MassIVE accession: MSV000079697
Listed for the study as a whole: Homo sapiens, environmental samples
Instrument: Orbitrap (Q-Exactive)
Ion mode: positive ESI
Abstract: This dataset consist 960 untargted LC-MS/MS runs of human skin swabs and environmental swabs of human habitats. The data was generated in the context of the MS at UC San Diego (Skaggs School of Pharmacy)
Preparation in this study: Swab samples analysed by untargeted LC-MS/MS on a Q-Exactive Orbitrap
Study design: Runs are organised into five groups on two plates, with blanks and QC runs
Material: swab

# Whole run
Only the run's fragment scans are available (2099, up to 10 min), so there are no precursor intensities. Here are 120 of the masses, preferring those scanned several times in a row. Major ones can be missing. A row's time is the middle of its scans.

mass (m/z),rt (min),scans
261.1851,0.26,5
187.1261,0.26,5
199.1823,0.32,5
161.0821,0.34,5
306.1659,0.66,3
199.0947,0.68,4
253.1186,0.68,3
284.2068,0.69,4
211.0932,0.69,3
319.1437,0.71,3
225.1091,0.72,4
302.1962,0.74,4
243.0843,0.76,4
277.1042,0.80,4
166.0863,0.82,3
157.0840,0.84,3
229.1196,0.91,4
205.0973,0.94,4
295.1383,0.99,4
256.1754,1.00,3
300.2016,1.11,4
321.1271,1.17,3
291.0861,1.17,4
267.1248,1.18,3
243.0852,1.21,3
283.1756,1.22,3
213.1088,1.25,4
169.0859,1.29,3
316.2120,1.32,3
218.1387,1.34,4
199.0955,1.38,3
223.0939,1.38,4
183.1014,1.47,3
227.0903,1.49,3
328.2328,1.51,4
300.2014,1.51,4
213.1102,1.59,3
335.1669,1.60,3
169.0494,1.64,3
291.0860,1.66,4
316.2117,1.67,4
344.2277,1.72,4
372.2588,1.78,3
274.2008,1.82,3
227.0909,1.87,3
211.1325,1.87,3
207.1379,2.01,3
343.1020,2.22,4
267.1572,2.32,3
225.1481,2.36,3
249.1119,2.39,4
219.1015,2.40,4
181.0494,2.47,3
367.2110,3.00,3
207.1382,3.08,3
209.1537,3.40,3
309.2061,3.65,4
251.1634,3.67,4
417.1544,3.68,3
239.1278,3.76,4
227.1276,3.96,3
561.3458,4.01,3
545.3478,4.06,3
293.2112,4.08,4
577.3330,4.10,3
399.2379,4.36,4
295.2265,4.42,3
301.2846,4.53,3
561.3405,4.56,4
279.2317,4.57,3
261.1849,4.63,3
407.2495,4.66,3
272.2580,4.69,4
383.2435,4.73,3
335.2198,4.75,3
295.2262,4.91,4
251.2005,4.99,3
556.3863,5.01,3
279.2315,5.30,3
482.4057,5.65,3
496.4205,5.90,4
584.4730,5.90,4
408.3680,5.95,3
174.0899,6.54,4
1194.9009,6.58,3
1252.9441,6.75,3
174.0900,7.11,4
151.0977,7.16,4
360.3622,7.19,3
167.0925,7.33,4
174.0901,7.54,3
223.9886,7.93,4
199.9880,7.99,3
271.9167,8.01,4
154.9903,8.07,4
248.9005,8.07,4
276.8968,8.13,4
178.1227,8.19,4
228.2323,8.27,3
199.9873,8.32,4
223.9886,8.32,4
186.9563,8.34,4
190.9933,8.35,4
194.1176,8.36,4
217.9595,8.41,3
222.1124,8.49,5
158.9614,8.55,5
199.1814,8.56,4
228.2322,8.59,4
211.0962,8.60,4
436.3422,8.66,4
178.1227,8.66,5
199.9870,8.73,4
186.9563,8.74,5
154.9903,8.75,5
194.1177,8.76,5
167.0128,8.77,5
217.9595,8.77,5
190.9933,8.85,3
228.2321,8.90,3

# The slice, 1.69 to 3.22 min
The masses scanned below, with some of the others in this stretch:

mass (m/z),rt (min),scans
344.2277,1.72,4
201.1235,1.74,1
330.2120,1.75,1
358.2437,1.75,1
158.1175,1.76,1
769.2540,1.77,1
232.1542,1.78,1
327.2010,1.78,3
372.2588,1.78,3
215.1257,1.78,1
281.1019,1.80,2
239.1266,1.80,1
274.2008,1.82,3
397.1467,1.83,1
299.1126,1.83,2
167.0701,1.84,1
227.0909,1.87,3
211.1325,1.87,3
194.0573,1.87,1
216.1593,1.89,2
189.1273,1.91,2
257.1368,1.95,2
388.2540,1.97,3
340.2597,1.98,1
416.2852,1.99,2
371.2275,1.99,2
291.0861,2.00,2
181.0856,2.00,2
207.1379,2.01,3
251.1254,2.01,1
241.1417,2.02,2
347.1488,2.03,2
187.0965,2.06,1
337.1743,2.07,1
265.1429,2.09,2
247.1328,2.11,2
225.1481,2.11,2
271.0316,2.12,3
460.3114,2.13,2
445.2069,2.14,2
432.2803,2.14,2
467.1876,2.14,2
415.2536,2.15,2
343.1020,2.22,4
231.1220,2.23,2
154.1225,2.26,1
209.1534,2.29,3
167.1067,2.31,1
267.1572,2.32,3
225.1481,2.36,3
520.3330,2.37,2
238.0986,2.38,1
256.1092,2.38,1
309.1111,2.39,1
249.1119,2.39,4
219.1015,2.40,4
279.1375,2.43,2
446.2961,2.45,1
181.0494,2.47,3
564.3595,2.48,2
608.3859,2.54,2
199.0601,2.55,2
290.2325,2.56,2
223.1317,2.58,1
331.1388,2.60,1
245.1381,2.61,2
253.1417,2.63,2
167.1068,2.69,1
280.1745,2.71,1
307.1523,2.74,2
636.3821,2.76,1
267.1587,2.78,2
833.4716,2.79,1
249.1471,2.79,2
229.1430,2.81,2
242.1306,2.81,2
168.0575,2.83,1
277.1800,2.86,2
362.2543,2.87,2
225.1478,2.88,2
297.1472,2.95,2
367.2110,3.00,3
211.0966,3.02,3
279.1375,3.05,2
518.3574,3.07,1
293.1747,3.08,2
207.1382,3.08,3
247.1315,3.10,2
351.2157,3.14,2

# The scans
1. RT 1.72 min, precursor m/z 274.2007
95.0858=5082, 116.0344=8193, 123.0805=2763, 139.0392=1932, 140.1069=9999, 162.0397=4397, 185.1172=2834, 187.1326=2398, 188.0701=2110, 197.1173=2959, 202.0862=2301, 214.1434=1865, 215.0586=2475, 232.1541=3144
Best ion formula, uncertain: C14H28NO4+. This scan alone may not settle the call. Confidence 0.78.
Fragment ions: 95.0858 = C7H11+ (loss of C7H17NO4) | 116.0344 = C4H6NO3+ (loss of C10H22O) | 123.0805 = C8H11O+ | 139.0392 = C7H7O3+ | 140.1069 = C8H14NO+ (loss of C6H14O3) | 185.1172 = C10H17O3+ (loss of C4H11NO) | 187.1326 = C10H19O3+ (loss of C4H9NO) | 197.1173 = C11H17O3+ | 214.1434 = C11H20NO3+ (loss of C3H8O) | 232.1541 = C11H22NO4+ (loss of C3H6)

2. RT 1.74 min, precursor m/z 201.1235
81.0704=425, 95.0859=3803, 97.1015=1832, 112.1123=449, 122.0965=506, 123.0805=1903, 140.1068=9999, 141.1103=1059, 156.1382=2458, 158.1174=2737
Best ion formula, uncertain: C9H17N2O3+. This scan alone may not settle the call. Confidence 0.82.
Fragment ions: 81.0704 = C6H9+ (loss of C3H8N2O3) | 95.0859 = C7H11+ (loss of C2H6N2O3) | 97.1015 = C7H13+ (loss of C2H4N2O3) | 112.1123 = C7H14N+ (loss of C2H3NO3) | 122.0965 = C8H12N+ (loss of CH5NO3) | 123.0805 = C8H11O+ (loss of CH6N2O2) | 140.1068 = C8H14NO+ (loss of CH3NO2) | 158.1174 = C8H16NO2+ (loss of HNCO)

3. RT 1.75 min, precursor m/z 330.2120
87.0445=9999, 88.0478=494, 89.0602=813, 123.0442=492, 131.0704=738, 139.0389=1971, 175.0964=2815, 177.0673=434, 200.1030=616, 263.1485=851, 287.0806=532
Best ion formula, uncertain: C13H32NO8+. Another ion of the same compound would help confirm this. Confidence 0.69.
Fragment ions: 87.0445 = C4H7O2+ | 89.0602 = C4H9O2+ | 123.0442 = C7H7O2+ | 131.0704 = C6H11O3+ | 139.0389 = C7H7O3+ | 175.0964 = C8H15O4+ | 263.1485 = C12H23O6+

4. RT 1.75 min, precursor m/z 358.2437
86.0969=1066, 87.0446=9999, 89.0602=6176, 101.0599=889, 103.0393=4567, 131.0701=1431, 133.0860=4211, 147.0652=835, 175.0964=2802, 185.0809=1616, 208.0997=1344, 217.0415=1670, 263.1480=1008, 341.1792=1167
Best ion formula, uncertain: C15H36NO8+. Confidence 0.61.
Fragment ions: 87.0446 = C4H7O2+ | 89.0602 = C4H9O2+ | 101.0599 = C5H9O2+ | 103.0393 = C4H7O3+ | 131.0701 = C6H11O3+ | 133.0860 = C6H13O3+ | 147.0652 = C6H11O4+ | 175.0964 = C8H15O4+ | 185.0809 = C9H13O4+ | 263.1480 = C12H23O6+

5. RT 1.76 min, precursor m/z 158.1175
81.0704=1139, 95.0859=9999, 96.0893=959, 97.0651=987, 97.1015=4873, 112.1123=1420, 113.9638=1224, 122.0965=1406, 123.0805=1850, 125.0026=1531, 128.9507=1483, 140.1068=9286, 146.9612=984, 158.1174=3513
The ion is C8H16NO2+. Confidence 1.00.
Fragment ions: 81.0704 = C6H9+ (loss of C2H7NO2) | 95.0859 = C7H11+ (loss of CH5NO2) | 97.0651 = C6H9O+ (loss of C2H7NO) | 97.1015 = C7H13+ (loss of CH3NO2) | 112.1123 = C7H14N+ (loss of CH2O2) | 122.0965 = C8H12N+ (loss of 2 H2O) | 123.0805 = C8H11O+ (loss of H2O + NH3) | 140.1068 = C8H14NO+ (loss of H2O) | 158.1174 = C8H16NO2+ precursor

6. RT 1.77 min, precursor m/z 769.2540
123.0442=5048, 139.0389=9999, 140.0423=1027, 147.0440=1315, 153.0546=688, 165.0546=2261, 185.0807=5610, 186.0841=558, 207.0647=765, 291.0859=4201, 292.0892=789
Best ion formula, uncertain: C35H45O19+. Confidence 0.67.
Fragment ions: 123.0442 = C7H7O2+ | 139.0389 = C7H7O3+ | 147.0440 = C9H7O2+ | 153.0546 = C8H9O3+ | 165.0546 = C9H9O3+ | 185.0807 = C9H13O4+ | 207.0647 = C11H11O4+ | 291.0859 = C15H15O6+

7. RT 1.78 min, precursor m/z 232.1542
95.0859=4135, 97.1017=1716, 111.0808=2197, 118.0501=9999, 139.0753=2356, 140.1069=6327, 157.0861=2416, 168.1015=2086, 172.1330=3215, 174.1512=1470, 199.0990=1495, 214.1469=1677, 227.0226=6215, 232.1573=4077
Best ion formula, uncertain: C11H22NO4+. Confidence 0.81.
Fragment ions: 95.0859 = C7H11+ (loss of C4H11NO4) | 97.1017 = C7H13+ (loss of C4H9NO4) | 111.0808 = C7H11O+ (loss of C4H11NO3) | 118.0501 = C4H8NO3+ (loss of C7H14O) | 139.0753 = C8H11O2+ | 140.1069 = C8H14NO+ (loss of C3H8O3) | 157.0861 = C8H13O3+ (loss of C3H9NO) | 168.1015 = C9H14NO2+ | 172.1330 = C9H18NO2+ (loss of C2H4O2) | 232.1573 = C11H22NO4+ precursor

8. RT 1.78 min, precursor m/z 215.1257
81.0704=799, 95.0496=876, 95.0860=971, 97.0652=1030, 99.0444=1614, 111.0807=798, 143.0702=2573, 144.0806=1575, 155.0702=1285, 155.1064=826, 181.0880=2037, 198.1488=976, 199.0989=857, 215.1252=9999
The ion is C7H15N6O2+. May be an in-source fragment.

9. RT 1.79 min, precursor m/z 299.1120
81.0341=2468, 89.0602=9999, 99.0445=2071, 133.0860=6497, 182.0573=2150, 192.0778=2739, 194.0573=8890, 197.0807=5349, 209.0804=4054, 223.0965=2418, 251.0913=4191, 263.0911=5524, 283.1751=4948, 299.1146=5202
Ion C14H19O7+, likely [M+H]+ of C14H18O7; structure open. Confidence 0.81.
Fragment ions: 81.0341 = C5H5O+ | 89.0602 = C4H9O2+ | 99.0445 = C5H7O2+ | 133.0860 = C6H13O3+ (loss of C8H6O4) | 182.0573 = C9H10O4+• | 192.0778 = C11H12O3+• | 194.0573 = C10H10O4+• | 197.0807 = C10H13O4+ (loss of C4H6O3) | 209.0804 = C11H13O4+ (loss of C3H6O3) | 223.0965 = C12H15O4+ (loss of C2H4O3) | 251.0913 = C13H15O5+ (loss of CH4O2) | 263.0911 = C14H15O5+ (loss of 2 H2O) | 299.1146 = C14H19O7+ precursor

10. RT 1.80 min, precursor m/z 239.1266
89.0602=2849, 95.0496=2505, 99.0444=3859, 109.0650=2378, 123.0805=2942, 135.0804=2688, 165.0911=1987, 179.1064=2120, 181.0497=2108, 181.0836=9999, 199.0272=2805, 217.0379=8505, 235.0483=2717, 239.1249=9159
Best ion formula, uncertain: C11H20NaO4+. This scan alone may not settle the call. Confidence 0.62.
Fragment ions: 89.0602 = C4H9O2+ (loss of C7H11NaO2) | 95.0496 = C6H7O+ | 99.0444 = C5H7O2+ (loss of C6H13NaO2) | 109.0650 = C7H9O+ | 123.0805 = C8H11O+ | 135.0804 = C9H11O+ | 165.0911 = C10H13O2+ | 179.1064 = C11H15O2+ | 181.0836 = C8H14NaO3+ (loss of C3H6O) | 239.1249 = C11H20NaO4+ precursor

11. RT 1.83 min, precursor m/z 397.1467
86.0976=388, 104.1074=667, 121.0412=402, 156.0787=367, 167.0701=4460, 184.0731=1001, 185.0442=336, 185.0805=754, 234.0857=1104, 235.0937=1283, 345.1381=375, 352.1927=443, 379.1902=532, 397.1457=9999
Ion C17H26NaO9+, likely [M+Na]+ of C17H26O9; structure open. Confidence 0.73.
Fragment ions: 167.0701 = C9H11O3+ | 185.0442 = C8H9O5+ | 185.0805 = C9H13O4+ | 234.0857 = C11H15NaO4+• | 235.0937 = C11H16NaO4+ (loss of C6H10O5) | 397.1457 = C17H26NaO9+ precursor
Candidates for C17H26O9 [M+Na]+, with the chance of each: Dihydrosyringin, COc1cc(CCCO)cc(OC)c1OC1OC(CO)C(O)C(O)C1O 0.25 | none of these 0.75

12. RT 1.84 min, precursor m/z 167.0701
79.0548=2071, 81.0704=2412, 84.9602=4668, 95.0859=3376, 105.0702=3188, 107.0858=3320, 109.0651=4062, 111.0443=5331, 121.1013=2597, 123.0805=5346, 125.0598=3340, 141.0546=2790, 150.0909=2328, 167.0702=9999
Ion C9H11O3+, likely [M+H]+ of C9H10O3; structure open. Confidence 0.75.
Fragment ions: 79.0548 = C6H7+ (loss of C3H4O3) | 81.0704 = C6H9+ (loss of C3H2O3) | 95.0859 = C7H11+ (loss of C2O3) | 105.0702 = C8H9+ (loss of CH2O3) | 109.0651 = C7H9O+ (loss of C2H2O2) | 111.0443 = C6H7O2+ (loss of C3H4O) | 123.0805 = C8H11O+ (loss of CO2) | 125.0598 = C7H9O2+ (loss of C2H2O) | 141.0546 = C7H9O3+ (loss of C2H2) | 167.0702 = C9H11O3+ precursor
Candidates for C9H10O3 [M+H]+, with the chance of each: Acetovanillone, COc1cc(C(C)=O)ccc1O 0.04 | 3-(4-hydroxyphenyl)propionic acid, O=C(O)CCc1ccc(O)cc1 0.03 | 2-methyl-3,5-dioxatricyclo[5.2.1.02,6]dec-8-en-4-one, CC12OC(=O)OC1C1C=CC2C1 0.03 | none of these 0.90

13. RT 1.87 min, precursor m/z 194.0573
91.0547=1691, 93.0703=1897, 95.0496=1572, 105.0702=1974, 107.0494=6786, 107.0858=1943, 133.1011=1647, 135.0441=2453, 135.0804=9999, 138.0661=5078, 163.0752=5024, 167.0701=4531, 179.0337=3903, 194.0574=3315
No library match. No confident formula. Small ions: 138.0661 C6H8N3O+, 95.0496 C6H7O+, 91.0547 C7H7+. Commonly read as 91.0547 (benzyl or tropylium), though other structures fit.

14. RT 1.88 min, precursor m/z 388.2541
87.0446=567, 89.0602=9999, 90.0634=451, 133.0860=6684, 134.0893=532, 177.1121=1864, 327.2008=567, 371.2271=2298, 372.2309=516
Likely Octaethylene glycol, OCCOCCOCCOCCOCCOCCOCCOCCO (C16H34O9, [M+NH4]+). Confidence 0.89. Class: Organooxygen compounds.
Fragment ions: 87.0446 = C4H7O2+ | 89.0602 = C4H9O2+ (*CCOCCO) | 133.0860 = C6H13O3+ (*CCOCCOCCO) | 177.1121 = C8H17O4+ (*CCOCCOCCOCCO) | 327.2008 = C14H31O8+ (*OCCOCCOCCOCCOCCOCCOCCO) | 371.2271 = C16H35O9+ (loss of NH3)
Candidates for C16H34O9 [M+NH4]+, with the chance of each: Octaethylene glycol, OCCOCCOCCOCCOCCOCCOCCOCCO 0.89 | none of these 0.11

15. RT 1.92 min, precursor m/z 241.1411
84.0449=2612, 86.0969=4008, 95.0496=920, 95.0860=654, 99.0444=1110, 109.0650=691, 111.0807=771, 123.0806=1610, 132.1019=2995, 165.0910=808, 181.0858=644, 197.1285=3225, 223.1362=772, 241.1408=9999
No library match. No confident formula. Small ions: 86.0969 C5H12N+. Commonly read as 86.0969 (leucine or isoleucine immonium), though other structures fit.

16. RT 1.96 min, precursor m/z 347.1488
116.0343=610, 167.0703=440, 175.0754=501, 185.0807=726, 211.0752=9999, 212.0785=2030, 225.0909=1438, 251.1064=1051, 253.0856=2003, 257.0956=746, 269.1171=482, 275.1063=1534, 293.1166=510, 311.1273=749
[M+H]+ of C19H22O6; a weak lead is Oc1ccc2cc1-c1cc(ccc1O)CC(O)C(O)CC(O)C(O)C2 or something close to it. Confidence 0.51.
Fragment ions: 167.0703 = C9H11O3+ (loss of C10H12O3) | 175.0754 = C11H11O2+ (loss of C8H12O4) | 185.0807 = C9H13O4+ (loss of C10H10O2) | 211.0752 = C14H11O2+ (loss of C5H12O4) | 225.0909 = C15H13O2+ (loss of C4H10O4) | 251.1064 = C17H15O2+ | 253.0856 = C16H13O3+ | 257.0956 = C19H13O+ | 269.1171 = C17H17O3+ (loss of C2H6O3) | 275.1063 = C19H15O2+ | 293.1166 = C19H17O3+ (loss of 3 H2O) | 311.1273 = C19H19O4+ (loss of 2 H2O)
Candidates for C19H22O6 [M+H]+, with the chance of each: Oc1ccc2cc1-c1cc(ccc1O)CC(O)C(O)CC(O)C(O)C2 0.35 | Oc1ccc2cc1-c1cc(ccc1O)CC(O)C(O)C(O)CC(O)C2 0.11 | none of these 0.54

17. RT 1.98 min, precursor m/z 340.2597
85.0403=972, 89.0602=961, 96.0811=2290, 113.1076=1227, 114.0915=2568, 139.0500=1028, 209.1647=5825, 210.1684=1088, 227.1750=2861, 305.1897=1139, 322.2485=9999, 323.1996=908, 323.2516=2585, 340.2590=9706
Ion C18H34N3O3+, likely [M+H]+ of C18H33N3O3; structure open. Confidence 0.86.
Fragment ions: 85.0403 = C3H5N2O+ | 96.0811 = C6H10N+ | 113.1076 = C6H13N2+ | 114.0915 = C6H12NO+ | 139.0500 = C6H7N2O2+ | 209.1647 = C12H21N2O+ (loss of C6H13NO2) | 227.1750 = C12H23N2O2+ (loss of C6H11NO) | 322.2485 = C18H32N3O2+ (loss of H2O) | 340.2590 = C18H34N3O3+ precursor
Candidates, with the chance of each: O=C1CCCCCNC(=O)CCCCCNC(=O)CCCCCN1 as [M+H]+ 0.52 | 6-[6-(6-aminohexanoylamino)hexanoylamino]hexanoic acid, NCCCCCC(=O)NCCCCCC(=O)NCCCCCC(=O)O as [M+H-H2O]+ 0.04 | none of these 0.44

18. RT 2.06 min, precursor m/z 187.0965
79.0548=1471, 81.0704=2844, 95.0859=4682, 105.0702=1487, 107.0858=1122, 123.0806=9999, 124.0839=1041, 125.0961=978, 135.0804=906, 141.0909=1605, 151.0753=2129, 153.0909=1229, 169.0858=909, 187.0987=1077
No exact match. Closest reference: Azelaic acid, O=C(O)CCCCCCCC(=O)O ([M+H]+ 189.1121), shifted by -2.0157 (-H2). So [M+H]+ of C9H14O4. The formula is firmer than the structure.
Fragment ions: 79.0548 = C6H7+ (loss of C3H8O4) | 81.0704 = C6H9+ (loss of C3H6O4) | 95.0859 = C7H11+ (loss of C2H4O4) | 105.0702 = C8H9+ | 107.0858 = C8H11+ (loss of CH4O4) | 123.0806 = C8H11O+ (loss of CH2O2 + H2O) | 125.0961 = C8H13O+ (loss of CH2O3) | 141.0909 = C8H13O2+ (loss of CH2O2) | 151.0753 = C9H11O2+ (loss of 2 H2O) | 169.0858 = C9H13O3+ (loss of H2O) | 187.0987 = C9H15O4+ precursor

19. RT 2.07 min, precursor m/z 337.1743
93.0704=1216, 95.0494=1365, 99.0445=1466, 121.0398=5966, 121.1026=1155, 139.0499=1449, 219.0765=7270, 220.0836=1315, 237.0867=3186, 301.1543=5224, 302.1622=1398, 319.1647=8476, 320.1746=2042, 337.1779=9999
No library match. Candidate ion formulas, none certain: C17H25N2O5+ 0.66. If right, neutral C17H24N2O5, [M+H]+. Assuming C17H25N2O5+: peaks explained: 319.1647 C17H23N2O4+, 301.1543 C17H21N2O3+, 237.0867 C11H13N2O4+, 219.0765 C11H11N2O3+, 139.0499 C6H7N2O2+, 121.0398 C6H5N2O+, 99.0445 C5H7O2+, 95.0494 C6H7O+, 93.0704 C7H9+. Neutral losses: H2O to 319.1647, 2 H2O to 301.1543.

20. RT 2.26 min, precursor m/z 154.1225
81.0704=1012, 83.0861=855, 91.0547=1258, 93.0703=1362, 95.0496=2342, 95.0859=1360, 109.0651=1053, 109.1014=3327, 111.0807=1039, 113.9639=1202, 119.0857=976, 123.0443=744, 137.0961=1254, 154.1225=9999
The ion is C9H16NO+. Confidence 0.96.
Fragment ions: 81.0704 = C6H9+ (loss of C3H7NO) | 83.0861 = C6H11+ (loss of C3H5NO) | 91.0547 = C7H7+ | 93.0703 = C7H9+ (loss of C2H7NO) | 95.0496 = C6H7O+ (loss of C3H9N) | 95.0859 = C7H11+ (loss of C2H5NO) | 109.0651 = C7H9O+ (loss of C2H7N) | 109.1014 = C8H13+ (loss of CH3NO) | 111.0807 = C7H11O+ (loss of C2H5N) | 119.0857 = C9H11+ (loss of H2O + NH3) | 137.0961 = C9H13O+ (loss of NH3) | 154.1225 = C9H16NO+ precursor

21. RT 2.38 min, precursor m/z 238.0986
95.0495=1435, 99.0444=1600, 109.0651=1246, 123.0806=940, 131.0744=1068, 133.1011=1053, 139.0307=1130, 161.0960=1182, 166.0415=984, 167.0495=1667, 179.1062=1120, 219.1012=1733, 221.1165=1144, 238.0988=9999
Best ion formula, uncertain: C13H17ClNO+. Another ion of the same compound would help confirm this. Confidence 0.84.
Fragment ions: 95.0495 = C6H7O+ (loss of C7H10ClN) | 109.0651 = C7H9O+ (loss of C6H8ClN) | 123.0806 = C8H11O+ (loss of C5H6ClN) | 133.1011 = C10H13+ (loss of C3H4ClNO) | 139.0307 = C8H8Cl+ (loss of C5H9NO) | 161.0960 = C11H13O+ (loss of C2H4ClN) | 166.0415 = C9H9ClN+ (loss of C4H8O) | 167.0495 = C9H10ClN+• | 238.0988 = C13H17ClNO+ precursor

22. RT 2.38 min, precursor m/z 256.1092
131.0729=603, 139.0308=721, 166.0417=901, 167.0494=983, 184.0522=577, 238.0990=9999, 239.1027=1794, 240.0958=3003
Likely Radafaxine, CC1NC(C)(C)COC1(O)c1cccc(Cl)c1 (C13H18ClNO2, [M+H]+). Confidence 0.81.
Fragment ions: 139.0308 = C8H8Cl+ (loss of C5H11NO2) | 166.0417 = C9H9ClN+ (loss of C4H10O2) | 184.0522 = C9H11ClNO+ (loss of C4H8O) | 238.0990 = C13H17ClNO+ (loss of H2O)
Candidates for C13H18ClNO2 [M+H]+, with the chance of each: Radafaxine, CC1NC(C)(C)COC1(O)c1cccc(Cl)c1 0.81 | hydroxybupropion, CC(NC(C)(C)CO)C(=O)c1cccc(Cl)c1 0.12 | none of these 0.07

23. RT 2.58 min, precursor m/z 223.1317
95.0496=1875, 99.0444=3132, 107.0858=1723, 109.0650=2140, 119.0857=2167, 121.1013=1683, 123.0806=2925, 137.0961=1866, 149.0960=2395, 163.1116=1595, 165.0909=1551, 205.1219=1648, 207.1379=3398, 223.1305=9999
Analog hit: Dihydroartemisinin | CC1CCC2C(C)C(O)OC3OC4(C)CCC1C32OO4 | [M+H-2H2O]+ | delta -26.0157 | -C2H2. Ion formula C13H19O3+. The formula is firmer than the structure.
Fragment ions: 95.0496 = C6H7O+ (loss of C7H12O2) | 99.0444 = C5H7O2+ (loss of C8H12O) | 107.0858 = C8H11+ (loss of C5H8O3) | 109.0650 = C7H9O+ (loss of C6H10O2) | 119.0857 = C9H11+ (loss of C4H8O3) | 121.1013 = C9H13+ (loss of C4H6O3) | 123.0806 = C8H11O+ (loss of C5H8O2) | 137.0961 = C9H13O+ (loss of C4H6O2) | 149.0960 = C10H13O+ (loss of C3H6O2) | 163.1116 = C11H15O+ (loss of C2H4O2) | 165.0909 = C10H13O2+ (loss of C3H6O) | 205.1219 = C13H17O2+ (loss of H2O) | 223.1305 = C13H19O3+ precursor

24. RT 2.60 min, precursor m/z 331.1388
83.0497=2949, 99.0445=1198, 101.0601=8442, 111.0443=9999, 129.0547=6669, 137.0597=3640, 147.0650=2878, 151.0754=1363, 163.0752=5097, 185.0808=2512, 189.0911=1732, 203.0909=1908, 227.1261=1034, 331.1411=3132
Ion C15H23O8+, likely [M+H]+ of C15H22O8; structure open. Confidence 0.75.
Fragment ions: 83.0497 = C5H7O+ | 99.0445 = C5H7O2+ | 101.0601 = C5H9O2+ | 111.0443 = C6H7O2+ | 129.0547 = C6H9O3+ | 137.0597 = C8H9O2+ (loss of C7H14O6) | 147.0650 = C6H11O4+ (loss of C9H12O4) | 151.0754 = C9H11O2+ (loss of C6H12O6) | 163.0752 = C10H11O2+ (loss of C5H12O6) | 185.0808 = C9H13O4+ (loss of C6H10O4) | 189.0911 = C12H13O2+ | 203.0909 = C9H15O5+ (loss of C6H8O3) | 331.1411 = C15H23O8+ precursor

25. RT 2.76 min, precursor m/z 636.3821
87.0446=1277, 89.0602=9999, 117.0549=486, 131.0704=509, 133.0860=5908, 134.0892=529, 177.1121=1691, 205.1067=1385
Ion C27H58NO15+, likely [M+NH4]+ of C27H54O15; structure open. Confidence 0.98.
Fragment ions: 87.0446 = C4H7O2+ | 89.0602 = C4H9O2+ | 117.0549 = C5H9O3+ | 131.0704 = C6H11O3+ | 133.0860 = C6H13O3+ | 177.1121 = C8H17O4+ | 205.1067 = C9H17O5+
Candidates for C27H54O15 [M+NH4]+, with the chance of each: O=C(O)CCOCCOCCOCCOCCOCCOCCOCCOCCOCCOCCOCCOCCO 0.18 | COC(=O)COCCOCCOCCOCCOCCOCCOCCOCCOCCOCCOCCOCCO 0.13 | O=COCCOCCOCCOCCOCCOCCOCCOCCOCCOCCOCCOCCOCCO (in silico) 0.05 | none of these 0.64

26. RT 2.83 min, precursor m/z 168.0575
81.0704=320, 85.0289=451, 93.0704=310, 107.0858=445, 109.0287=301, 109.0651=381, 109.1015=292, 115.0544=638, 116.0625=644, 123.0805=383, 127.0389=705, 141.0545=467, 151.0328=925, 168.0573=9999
The ion is C9H11ClN+. May be an in-source fragment.

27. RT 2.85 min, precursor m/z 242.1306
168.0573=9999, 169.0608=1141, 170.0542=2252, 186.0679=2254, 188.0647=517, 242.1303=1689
Best structure, with high confidence: threo-Dihydrobupropion, CC(NC(C)(C)C)C(O)c1cccc(Cl)c1 (C13H20ClNO, [M+H]+). Confidence 0.96. Class: Benzene and substituted derivatives.
Fragment ions: 168.0573 = C9H11ClN+ (loss of C4H10O) | 186.0679 = C9H13ClNO+ (*NC(C)C(O)c1cccc(Cl)c1) | 242.1303 = C13H21ClNO+ precursor
Candidates for C13H20ClNO [M+H]+, with the chance of each: threo-Dihydrobupropion, CC(NC(C)(C)C)C(O)c1cccc(Cl)c1 0.96 | none of these 0.04

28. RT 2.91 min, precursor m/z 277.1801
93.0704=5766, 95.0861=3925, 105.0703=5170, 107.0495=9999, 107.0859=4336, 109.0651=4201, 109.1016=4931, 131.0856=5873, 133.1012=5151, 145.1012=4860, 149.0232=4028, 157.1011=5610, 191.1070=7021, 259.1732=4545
Ion C17H25O3+, likely [M+H]+ of C17H24O3; structure open. Confidence 0.93.
Fragment ions: 93.0704 = C7H9+ (loss of C10H16O3) | 95.0861 = C7H11+ (loss of C10H14O3) | 105.0703 = C8H9+ (loss of C9H16O3) | 107.0495 = C7H7O+ (loss of C10H18O2) | 107.0859 = C8H11+ (loss of C9H14O3) | 109.0651 = C7H9O+ (loss of C10H16O2) | 109.1016 = C8H13+ (loss of C9H12O3) | 131.0856 = C10H11+ (loss of C7H14O3) | 133.1012 = C10H13+ (loss of C7H12O3) | 145.1012 = C11H13+ (loss of C6H12O3) | 149.0232 = C8H5O3+ (loss of C9H20) | 157.1011 = C12H13+ (loss of C5H12O3) | 191.1070 = C12H15O2+ (loss of C5H10O)

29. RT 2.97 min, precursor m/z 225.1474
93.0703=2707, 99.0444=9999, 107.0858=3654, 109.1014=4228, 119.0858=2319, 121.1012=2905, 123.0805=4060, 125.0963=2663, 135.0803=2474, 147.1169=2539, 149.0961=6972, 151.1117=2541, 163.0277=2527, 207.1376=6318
Ion C13H21O3+, likely [M+H]+ of C13H20O3; structure open. Confidence 0.88.
Fragment ions: 93.0703 = C7H9+ (loss of C6H12O3) | 99.0444 = C5H7O2+ (loss of C8H14O) | 107.0858 = C8H11+ (loss of C5H10O3) | 109.1014 = C8H13+ (loss of C5H8O3) | 119.0858 = C9H11+ (loss of C4H10O3) | 121.1012 = C9H13+ (loss of C4H8O3) | 123.0805 = C8H11O+ (loss of C5H10O2) | 125.0963 = C8H13O+ (loss of C5H8O2) | 135.0803 = C9H11O+ (loss of C4H10O2) | 147.1169 = C11H15+ (loss of C2H6O3) | 149.0961 = C10H13O+ (loss of C3H8O2) | 151.1117 = C10H15O+ (loss of C3H6O2) | 207.1376 = C13H19O2+ (loss of H2O)

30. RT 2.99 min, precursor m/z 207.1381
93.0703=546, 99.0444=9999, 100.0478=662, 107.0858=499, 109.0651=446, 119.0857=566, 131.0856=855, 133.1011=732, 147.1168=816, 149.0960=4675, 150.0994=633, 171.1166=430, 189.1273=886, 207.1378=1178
The ion is C13H19O2+. Confidence 0.99.
Fragment ions: 93.0703 = C7H9+ (loss of C6H10O2) | 99.0444 = C5H7O2+ (loss of C8H12) | 107.0858 = C8H11+ (loss of C5H8O2) | 109.0651 = C7H9O+ (loss of C6H10O) | 119.0857 = C9H11+ (loss of C4H8O2) | 131.0856 = C10H11+ (loss of C3H8O2) | 133.1011 = C10H13+ (loss of C3H6O2) | 147.1168 = C11H15+ (loss of C2H4O2) | 149.0960 = C10H13O+ (loss of C3H6O) | 171.1166 = C13H15+ (loss of 2 H2O) | 189.1273 = C13H17O+ (loss of H2O) | 207.1378 = C13H19O2+ precursor

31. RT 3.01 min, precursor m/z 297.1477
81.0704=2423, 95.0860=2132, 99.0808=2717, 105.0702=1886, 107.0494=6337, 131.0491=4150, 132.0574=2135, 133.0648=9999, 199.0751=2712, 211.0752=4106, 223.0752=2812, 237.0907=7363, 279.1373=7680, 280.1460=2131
Ion C19H21O3+, likely [M+H]+ of C19H20O3; structure open. Confidence 0.93.
Fragment ions: 81.0704 = C6H9+ | 95.0860 = C7H11+ | 99.0808 = C6H11O+ (loss of C13H10O2) | 105.0702 = C8H9+ (loss of C11H12O3) | 107.0494 = C7H7O+ (loss of C12H14O2) | 131.0491 = C9H7O+ (loss of C10H14O2) | 132.0574 = C9H8O+• | 133.0648 = C9H9O+ (loss of C10H12O2) | 199.0751 = C13H11O2+ (loss of C6H10O) | 211.0752 = C14H11O2+ (loss of C5H10O) | 223.0752 = C15H11O2+ (loss of C4H10O) | 237.0907 = C16H13O2+ (loss of C3H8O) | 279.1373 = C19H19O2+ (loss of H2O) | 280.1460 = C19H20O2+•

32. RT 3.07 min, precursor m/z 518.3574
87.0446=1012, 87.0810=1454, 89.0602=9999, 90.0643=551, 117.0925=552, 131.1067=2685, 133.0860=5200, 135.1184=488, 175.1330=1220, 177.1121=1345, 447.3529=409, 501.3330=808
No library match. No confident formula. Small ions: 89.0602 C4H9O2+, 87.0810 C5H11O+, 87.0446 C4H7O2+. Commonly read as 89.0602 (polyethylene glycol unit), though other structures fit.

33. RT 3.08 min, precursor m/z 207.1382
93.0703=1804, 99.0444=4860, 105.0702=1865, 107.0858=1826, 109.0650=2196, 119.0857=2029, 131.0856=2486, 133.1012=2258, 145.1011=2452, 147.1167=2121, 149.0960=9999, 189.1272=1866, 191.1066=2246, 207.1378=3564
The ion is C13H19O2+. Confidence 0.99.
Fragment ions: 93.0703 = C7H9+ (loss of C6H10O2) | 99.0444 = C5H7O2+ (loss of C8H12) | 105.0702 = C8H9+ (loss of C5H10O2) | 107.0858 = C8H11+ (loss of C5H8O2) | 109.0650 = C7H9O+ (loss of C6H10O) | 119.0857 = C9H11+ (loss of C4H8O2) | 131.0856 = C10H11+ (loss of C3H8O2) | 133.1012 = C10H13+ (loss of C3H6O2) | 145.1011 = C11H13+ (loss of C2H6O2) | 147.1167 = C11H15+ (loss of C2H4O2) | 149.0960 = C10H13O+ (loss of C3H6O) | 189.1272 = C13H17O+ (loss of H2O) | 191.1066 = C12H15O2+ (loss of CH4) | 207.1378 = C13H19O2+ precursor

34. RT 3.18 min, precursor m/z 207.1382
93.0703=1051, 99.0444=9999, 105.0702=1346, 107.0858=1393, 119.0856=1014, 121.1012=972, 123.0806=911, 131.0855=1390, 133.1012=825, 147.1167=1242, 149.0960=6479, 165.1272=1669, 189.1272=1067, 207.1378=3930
The ion is C13H19O2+. Confidence 0.99.
Fragment ions: 93.0703 = C7H9+ (loss of C6H10O2) | 99.0444 = C5H7O2+ (loss of C8H12) | 105.0702 = C8H9+ (loss of C5H10O2) | 107.0858 = C8H11+ (loss of C5H8O2) | 119.0856 = C9H11+ (loss of C4H8O2) | 121.1012 = C9H13+ (loss of C4H6O2) | 123.0806 = C8H11O+ (loss of C5H8O) | 131.0855 = C10H11+ (loss of C3H8O2) | 133.1012 = C10H13+ (loss of C3H6O2) | 147.1167 = C11H15+ (loss of C2H4O2) | 149.0960 = C10H13O+ (loss of C3H6O) | 165.1272 = C11H17O+ (loss of C2H2O) | 189.1272 = C13H17O+ (loss of H2O) | 207.1378 = C13H19O2+ precursor

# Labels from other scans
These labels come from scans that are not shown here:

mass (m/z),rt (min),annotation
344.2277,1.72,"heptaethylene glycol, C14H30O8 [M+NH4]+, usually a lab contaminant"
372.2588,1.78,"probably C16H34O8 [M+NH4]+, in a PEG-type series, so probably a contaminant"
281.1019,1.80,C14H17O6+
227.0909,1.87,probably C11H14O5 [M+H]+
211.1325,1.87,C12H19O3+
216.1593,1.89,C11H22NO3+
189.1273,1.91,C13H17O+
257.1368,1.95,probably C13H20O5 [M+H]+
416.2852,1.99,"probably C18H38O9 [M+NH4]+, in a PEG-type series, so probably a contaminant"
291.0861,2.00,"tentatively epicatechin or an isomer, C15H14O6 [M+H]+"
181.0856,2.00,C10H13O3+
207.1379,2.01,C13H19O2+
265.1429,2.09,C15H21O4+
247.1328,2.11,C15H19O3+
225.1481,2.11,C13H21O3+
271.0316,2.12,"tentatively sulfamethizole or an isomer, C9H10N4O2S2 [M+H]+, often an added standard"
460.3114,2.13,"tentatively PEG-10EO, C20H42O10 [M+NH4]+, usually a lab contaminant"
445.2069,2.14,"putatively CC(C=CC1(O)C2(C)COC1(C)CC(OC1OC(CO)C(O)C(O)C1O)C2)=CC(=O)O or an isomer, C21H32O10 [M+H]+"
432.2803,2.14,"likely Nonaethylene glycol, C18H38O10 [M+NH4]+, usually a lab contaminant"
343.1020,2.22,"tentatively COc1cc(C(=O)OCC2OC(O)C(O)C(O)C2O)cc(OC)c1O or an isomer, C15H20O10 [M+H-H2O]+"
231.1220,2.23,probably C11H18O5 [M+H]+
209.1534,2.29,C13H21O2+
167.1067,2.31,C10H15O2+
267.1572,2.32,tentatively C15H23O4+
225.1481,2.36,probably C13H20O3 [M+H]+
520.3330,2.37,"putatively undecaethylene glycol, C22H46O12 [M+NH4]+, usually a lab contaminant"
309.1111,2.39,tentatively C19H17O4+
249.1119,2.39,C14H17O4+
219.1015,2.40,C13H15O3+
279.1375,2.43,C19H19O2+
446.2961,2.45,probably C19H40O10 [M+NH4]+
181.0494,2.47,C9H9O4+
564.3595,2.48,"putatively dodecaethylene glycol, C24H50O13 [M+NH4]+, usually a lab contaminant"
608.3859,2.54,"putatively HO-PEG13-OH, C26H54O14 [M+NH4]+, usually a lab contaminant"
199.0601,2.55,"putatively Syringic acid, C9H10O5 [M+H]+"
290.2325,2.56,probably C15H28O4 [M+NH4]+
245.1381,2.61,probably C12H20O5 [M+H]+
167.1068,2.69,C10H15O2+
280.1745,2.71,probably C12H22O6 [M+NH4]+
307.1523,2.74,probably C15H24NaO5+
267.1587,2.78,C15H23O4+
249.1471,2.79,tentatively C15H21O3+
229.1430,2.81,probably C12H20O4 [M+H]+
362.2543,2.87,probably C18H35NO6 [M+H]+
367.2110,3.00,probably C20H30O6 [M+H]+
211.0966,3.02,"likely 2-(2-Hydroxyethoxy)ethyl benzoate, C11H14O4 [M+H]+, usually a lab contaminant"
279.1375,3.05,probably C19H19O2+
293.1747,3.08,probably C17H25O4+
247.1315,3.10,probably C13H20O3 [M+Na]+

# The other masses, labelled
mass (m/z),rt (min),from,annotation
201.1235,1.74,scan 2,tentatively C9H17N2O3+
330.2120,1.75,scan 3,tentatively C13H32NO8+
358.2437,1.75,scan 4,tentatively C15H36NO8+
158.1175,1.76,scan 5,C8H16NO2+
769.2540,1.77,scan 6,tentatively C35H45O19+
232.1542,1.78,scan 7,tentatively C11H22NO4+
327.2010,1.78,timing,"probably [M+H]+ of the molecule that gives 344.2277 (heptaethylene glycol), usually a lab contaminant"
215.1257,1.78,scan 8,probably C7H15N6O2+
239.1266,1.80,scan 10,tentatively C11H20NaO4+
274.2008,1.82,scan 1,tentatively C14H28NO4+
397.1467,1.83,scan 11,probably C17H26O9 [M+Na]+
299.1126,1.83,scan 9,probably C14H18O7 [M+H]+
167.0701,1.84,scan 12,probably C9H10O3 [M+H]+
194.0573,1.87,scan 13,no label
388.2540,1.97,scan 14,"likely Octaethylene glycol, C16H34O9 [M+NH4]+, usually a lab contaminant"
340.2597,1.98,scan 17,probably C18H33N3O3 [M+H]+
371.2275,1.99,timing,"probably [M+H]+ of the molecule that gives 388.2540 (likely Octaethylene glycol), usually a lab contaminant"
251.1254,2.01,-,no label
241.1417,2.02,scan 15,no label
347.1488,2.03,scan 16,"tentatively Oc1ccc2cc1-c1cc(ccc1O)CC(O)C(O)CC(O)C(O)C2 or an isomer, C19H22O6 [M+H]+"
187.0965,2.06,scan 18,probably C9H14O4 [M+H]+
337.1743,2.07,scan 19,no label
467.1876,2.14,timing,probably [M+Na]+ of the molecule that gives 445.2069 (C21H32O10)
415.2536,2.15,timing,"probably [M+H]+ of the molecule that gives 432.2803 (likely Nonaethylene glycol), usually a lab contaminant"
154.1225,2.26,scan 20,C9H16NO+
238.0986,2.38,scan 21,tentatively C13H17ClNO+
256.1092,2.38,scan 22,"likely Radafaxine, C13H18ClNO2 [M+H]+"
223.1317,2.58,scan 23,C13H19O3+
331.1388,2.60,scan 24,probably C15H22O8 [M+H]+
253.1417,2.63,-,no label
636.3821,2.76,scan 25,probably C27H54O15 [M+NH4]+
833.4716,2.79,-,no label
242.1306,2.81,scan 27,"threo-Dihydrobupropion, C13H20ClNO [M+H]+"
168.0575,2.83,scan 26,probably C9H11ClN+
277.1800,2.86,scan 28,probably C17H24O3 [M+H]+
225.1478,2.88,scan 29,probably C13H20O3 [M+H]+
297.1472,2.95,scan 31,probably C19H20O3 [M+H]+
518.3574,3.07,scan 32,no label
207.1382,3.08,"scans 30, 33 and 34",C13H19O2+
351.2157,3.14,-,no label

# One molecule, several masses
- At 1.72 min, 2 masses probably come from one molecule, heptaethylene glycol (C14H30O8), usually a lab contaminant: 344.2277 [M+NH4]+ and 327.2010 [M+H]+.
- At 1.97 min, 2 masses probably come from one molecule, likely Octaethylene glycol (C16H34O9), usually a lab contaminant: 388.2540 [M+NH4]+ and 371.2275 [M+H]+.
- At 2.14 min, 2 masses probably come from one molecule, putatively CC(C=CC1(O)C2(C)COC1(C)CC(OC1OC(CO)C(O)C(O)C1O)C2)=CC(=O)O or an isomer (C21H32O10): 445.2069 [M+H]+ and 467.1876 [M+Na]+.
- At 2.14 min, 2 masses probably come from one molecule, likely Nonaethylene glycol (C18H38O10), usually a lab contaminant: 432.2803 [M+NH4]+ and 415.2536 [M+H]+.